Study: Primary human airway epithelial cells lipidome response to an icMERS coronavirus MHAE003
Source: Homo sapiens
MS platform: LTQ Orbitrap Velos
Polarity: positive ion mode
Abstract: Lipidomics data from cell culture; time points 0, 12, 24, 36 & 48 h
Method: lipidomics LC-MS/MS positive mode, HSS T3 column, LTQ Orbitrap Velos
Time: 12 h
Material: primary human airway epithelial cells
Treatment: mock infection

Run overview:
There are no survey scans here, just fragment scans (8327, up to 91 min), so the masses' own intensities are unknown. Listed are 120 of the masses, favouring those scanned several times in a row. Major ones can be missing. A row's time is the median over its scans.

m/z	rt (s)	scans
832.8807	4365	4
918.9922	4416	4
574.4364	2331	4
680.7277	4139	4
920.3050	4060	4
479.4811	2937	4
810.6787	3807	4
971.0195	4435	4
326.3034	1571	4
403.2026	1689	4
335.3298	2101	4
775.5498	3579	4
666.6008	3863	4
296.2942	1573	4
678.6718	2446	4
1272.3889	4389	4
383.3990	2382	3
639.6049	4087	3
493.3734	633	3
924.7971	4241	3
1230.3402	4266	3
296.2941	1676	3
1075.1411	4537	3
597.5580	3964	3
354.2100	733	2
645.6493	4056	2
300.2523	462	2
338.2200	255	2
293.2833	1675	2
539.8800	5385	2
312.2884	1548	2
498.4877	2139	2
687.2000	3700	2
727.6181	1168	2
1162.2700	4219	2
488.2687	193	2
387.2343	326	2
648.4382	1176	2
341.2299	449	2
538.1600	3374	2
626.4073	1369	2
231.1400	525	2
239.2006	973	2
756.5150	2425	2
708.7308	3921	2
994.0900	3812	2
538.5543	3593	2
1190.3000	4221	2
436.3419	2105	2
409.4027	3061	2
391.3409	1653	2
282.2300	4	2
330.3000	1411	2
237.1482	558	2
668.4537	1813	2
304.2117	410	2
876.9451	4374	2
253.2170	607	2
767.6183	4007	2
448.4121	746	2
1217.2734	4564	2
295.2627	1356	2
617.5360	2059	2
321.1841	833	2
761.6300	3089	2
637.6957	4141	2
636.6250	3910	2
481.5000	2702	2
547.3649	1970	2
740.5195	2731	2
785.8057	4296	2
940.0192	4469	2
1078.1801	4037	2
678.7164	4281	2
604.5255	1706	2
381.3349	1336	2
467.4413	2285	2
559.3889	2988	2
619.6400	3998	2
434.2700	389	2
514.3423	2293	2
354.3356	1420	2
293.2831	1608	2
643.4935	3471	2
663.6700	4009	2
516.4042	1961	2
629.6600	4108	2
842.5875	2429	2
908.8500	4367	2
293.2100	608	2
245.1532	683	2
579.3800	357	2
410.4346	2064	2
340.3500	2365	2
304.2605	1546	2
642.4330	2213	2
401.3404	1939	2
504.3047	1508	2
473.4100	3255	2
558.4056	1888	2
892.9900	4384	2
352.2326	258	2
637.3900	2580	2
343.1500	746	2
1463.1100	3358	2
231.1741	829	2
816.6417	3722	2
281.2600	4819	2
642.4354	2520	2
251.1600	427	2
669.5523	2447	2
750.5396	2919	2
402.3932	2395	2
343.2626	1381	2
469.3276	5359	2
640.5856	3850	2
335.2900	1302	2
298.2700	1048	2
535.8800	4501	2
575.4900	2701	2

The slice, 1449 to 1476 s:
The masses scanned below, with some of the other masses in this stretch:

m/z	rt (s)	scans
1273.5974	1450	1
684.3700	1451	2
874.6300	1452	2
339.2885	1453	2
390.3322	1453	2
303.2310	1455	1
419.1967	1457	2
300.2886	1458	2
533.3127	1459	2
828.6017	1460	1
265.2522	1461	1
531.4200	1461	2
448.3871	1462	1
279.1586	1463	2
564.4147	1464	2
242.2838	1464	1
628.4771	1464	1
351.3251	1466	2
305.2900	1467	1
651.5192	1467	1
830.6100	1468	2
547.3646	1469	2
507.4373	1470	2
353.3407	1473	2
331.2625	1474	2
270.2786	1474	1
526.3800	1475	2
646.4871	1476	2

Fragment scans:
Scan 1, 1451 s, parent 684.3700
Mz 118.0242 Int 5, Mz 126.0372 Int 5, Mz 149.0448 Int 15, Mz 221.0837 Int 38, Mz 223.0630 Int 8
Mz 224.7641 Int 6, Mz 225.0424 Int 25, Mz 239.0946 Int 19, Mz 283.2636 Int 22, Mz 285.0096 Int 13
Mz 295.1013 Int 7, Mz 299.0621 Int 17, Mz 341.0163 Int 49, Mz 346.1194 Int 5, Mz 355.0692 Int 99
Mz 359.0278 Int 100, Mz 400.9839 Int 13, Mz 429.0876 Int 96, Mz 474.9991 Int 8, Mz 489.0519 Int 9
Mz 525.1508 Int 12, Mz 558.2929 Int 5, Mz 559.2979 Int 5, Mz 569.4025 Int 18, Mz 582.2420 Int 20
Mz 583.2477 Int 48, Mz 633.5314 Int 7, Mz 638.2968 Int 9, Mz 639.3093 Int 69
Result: Reads as siloxane background ion. Estimated probability 0.95.

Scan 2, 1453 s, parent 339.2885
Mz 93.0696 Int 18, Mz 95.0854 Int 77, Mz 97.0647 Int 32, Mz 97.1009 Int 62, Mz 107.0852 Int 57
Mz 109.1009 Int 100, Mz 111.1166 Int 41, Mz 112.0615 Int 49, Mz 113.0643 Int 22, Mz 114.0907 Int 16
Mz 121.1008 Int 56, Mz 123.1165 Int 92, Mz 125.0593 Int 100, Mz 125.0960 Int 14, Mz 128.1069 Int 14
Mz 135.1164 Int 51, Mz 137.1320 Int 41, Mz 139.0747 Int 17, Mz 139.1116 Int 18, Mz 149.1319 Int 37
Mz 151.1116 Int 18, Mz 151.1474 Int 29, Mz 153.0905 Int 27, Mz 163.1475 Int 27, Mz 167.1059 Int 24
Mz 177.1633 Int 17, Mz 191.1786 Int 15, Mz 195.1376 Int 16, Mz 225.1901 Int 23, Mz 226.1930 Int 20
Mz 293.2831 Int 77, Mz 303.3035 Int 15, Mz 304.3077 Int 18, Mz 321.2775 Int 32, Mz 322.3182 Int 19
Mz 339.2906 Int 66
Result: Neutral losses: H2O to 321.2775, CH2O2 to 293.2831. Ion C21H39O3+, likely [M+H]+ of C21H38O3; structure open. Estimated probability 0.85.

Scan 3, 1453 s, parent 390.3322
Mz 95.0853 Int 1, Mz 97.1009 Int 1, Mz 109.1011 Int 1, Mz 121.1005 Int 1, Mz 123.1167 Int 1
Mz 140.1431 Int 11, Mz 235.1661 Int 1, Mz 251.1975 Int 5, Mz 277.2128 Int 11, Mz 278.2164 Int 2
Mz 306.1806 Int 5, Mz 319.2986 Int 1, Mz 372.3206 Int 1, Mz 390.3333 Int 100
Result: Small ions: 140.1431 C9H18N+, 123.1167 C9H15+, 109.1011 C8H13+, 97.1009 C7H13+, 95.0853 C7H11+.

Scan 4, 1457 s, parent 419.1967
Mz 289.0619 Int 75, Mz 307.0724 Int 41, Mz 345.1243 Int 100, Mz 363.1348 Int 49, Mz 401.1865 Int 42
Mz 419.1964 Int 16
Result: Neutral losses: H2O to 401.1865, C4H8 to 363.1348. Tentative composition C23H32O5P+. Estimated probability 0.68.

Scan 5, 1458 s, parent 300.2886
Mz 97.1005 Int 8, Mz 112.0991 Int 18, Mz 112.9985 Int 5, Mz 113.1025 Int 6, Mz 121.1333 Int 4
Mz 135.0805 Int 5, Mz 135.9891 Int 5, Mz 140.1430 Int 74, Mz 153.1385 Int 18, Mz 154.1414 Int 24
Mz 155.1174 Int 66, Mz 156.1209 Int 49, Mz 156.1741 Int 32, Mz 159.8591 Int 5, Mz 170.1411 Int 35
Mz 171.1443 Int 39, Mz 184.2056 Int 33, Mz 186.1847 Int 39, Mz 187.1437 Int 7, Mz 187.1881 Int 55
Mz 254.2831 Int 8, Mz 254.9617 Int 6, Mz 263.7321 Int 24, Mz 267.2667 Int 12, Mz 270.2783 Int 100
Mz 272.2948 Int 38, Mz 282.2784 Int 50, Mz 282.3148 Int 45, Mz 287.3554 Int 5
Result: Neutral losses: H2O to 282.2784, CO to 272.2948, CH2O to 270.2783. Ion C18H38NO2+, likely [M+H]+ of C18H37NO2; structure open.

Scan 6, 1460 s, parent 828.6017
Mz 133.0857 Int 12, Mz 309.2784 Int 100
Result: Ion C42H86NO14+, likely [M+NH4]+ of C42H82O14; structure open. Estimated probability 0.97.
Candidates for C42H82O14 [M+NH4]+, with the chance of each:
  0.49 CCCCCCCCC=CCCCCCCCC(=O)OCCOCCOCCOCCOCCOCCOCCOCCOCCOCCOCCOCCO
  0.13 CCCCCCCCC=CCCCCCCCC(=O)C(O)COCCOCCOCCOCCOCCOCCOCCOCCOCCOCCOCCO
  0.38 none of these

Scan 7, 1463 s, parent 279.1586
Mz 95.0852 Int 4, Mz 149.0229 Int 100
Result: C16H22O4, [M+H]+: Dibutyl phthalate or an isomer (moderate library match). CCCCOC(=O)c1ccccc1C(=O)OCCCC. Belongs to Benzene and substituted derivatives.

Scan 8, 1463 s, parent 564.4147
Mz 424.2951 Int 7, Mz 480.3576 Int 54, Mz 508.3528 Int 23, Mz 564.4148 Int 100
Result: Neutral losses: C4H8 to 508.3528. Tentative composition C35H54N3O3+. Estimated probability 0.52.

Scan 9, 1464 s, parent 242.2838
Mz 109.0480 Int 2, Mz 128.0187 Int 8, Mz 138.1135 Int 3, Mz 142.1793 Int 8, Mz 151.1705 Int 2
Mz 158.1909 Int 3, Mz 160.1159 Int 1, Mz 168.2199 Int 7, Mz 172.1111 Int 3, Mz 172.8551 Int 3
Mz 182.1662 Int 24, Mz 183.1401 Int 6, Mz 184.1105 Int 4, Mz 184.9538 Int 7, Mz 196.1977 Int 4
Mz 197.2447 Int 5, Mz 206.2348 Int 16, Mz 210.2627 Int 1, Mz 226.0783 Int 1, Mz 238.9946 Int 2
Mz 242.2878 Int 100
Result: Small ions: 158.1909 C10H24N+.

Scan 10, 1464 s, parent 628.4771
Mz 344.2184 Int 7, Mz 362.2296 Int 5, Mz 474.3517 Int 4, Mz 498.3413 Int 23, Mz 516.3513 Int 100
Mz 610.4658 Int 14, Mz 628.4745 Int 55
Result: Neutral losses: H2O to 610.4658. Ranked ion formulas (unconfirmed): C35H66NO8+, score 0.86. The first would be C35H65NO8 as [M+H]+.

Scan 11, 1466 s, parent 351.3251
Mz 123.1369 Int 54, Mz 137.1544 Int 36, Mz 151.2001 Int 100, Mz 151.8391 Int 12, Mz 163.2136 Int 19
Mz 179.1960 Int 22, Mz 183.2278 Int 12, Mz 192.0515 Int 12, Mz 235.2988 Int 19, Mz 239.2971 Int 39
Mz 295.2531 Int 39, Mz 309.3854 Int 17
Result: Ion formula C23H43O2+; adduct and structure open. A better scan would help confirm this. Some main peaks are unassigned, so the spectrum may be mixed.

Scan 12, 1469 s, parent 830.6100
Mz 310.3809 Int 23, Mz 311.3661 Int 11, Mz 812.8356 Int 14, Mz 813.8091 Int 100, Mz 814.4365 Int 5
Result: Tentative composition C42H86NO14+. The selected precursor is its M+2 isotope peak.

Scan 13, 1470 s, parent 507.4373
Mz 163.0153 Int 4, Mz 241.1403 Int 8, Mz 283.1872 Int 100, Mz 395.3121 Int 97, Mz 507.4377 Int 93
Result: Ranked ion formulas (unconfirmed): C30H60NaO4+, score 0.15.

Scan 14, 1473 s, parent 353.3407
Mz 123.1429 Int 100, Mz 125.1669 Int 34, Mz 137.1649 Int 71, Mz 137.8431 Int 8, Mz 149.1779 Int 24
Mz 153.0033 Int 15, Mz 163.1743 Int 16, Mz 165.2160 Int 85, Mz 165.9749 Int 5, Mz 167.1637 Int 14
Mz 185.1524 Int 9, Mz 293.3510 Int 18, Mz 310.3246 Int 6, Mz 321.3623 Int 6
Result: Ion formula C23H45O2+; adduct and structure open. A better scan would help confirm this. Some main peaks are unassigned, so the spectrum may be mixed.

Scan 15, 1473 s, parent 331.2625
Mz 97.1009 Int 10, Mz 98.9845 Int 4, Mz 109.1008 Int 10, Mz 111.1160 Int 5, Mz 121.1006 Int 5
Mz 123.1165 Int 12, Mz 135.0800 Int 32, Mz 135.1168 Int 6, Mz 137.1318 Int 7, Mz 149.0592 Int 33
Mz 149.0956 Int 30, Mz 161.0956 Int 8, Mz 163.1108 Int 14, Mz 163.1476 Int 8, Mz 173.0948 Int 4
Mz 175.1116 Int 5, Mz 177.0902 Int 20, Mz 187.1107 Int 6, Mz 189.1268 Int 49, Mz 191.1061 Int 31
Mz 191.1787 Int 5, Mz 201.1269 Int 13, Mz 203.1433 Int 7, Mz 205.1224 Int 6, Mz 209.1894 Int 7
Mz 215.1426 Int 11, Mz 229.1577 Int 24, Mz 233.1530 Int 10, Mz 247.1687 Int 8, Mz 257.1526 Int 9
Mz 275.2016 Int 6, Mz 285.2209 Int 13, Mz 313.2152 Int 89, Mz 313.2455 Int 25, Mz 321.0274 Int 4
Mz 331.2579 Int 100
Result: Neutral losses: C2H6O to 285.2209. Small ions: 163.1476 C12H19+, 137.1318 C10H17+, 123.1165 C9H15+, 109.1008 C8H13+, 97.1009 C7H13+.

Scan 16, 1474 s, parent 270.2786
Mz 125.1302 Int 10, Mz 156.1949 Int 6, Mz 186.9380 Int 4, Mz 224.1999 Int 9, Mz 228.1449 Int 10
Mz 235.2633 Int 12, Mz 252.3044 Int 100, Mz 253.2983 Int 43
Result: Tentative composition C17H36NO+. A better scan would help confirm this. Some main peaks are unassigned, so the spectrum may be mixed.

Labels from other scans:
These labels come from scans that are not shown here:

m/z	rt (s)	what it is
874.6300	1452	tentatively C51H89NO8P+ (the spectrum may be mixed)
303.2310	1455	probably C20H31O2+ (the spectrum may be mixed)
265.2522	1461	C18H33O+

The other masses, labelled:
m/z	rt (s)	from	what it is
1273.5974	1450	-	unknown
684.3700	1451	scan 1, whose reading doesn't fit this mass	unknown
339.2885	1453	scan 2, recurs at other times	probably C21H38O3 [M+H]+ (perhaps background, or a peak's tail)
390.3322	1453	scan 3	unknown
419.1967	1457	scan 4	tentatively C23H32O5P+
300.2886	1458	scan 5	probably C18H37NO2 [M+H]+
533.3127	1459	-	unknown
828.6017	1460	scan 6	probably C42H82O14 [M+NH4]+
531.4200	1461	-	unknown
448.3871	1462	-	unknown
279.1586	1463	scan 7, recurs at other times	tentatively Dibutyl phthalate or an isomer, C16H22O4 [M+H]+, usually a lab contaminant (perhaps background, or a peak's tail)
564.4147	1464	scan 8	tentatively C35H54N3O3+
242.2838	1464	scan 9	unknown
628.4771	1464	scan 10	unknown
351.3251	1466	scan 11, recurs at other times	probably C23H43O2+ (the spectrum may be mixed) (perhaps background, or a peak's tail)
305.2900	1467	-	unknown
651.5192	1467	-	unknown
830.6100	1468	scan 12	perhaps an isotope peak of C42H86NO14+
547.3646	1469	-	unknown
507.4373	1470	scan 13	unknown
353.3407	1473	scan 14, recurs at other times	probably C23H45O2+ (the spectrum may be mixed) (perhaps background, or a peak's tail)
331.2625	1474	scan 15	unknown
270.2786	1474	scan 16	tentatively C17H36NO+ (the spectrum may be mixed)
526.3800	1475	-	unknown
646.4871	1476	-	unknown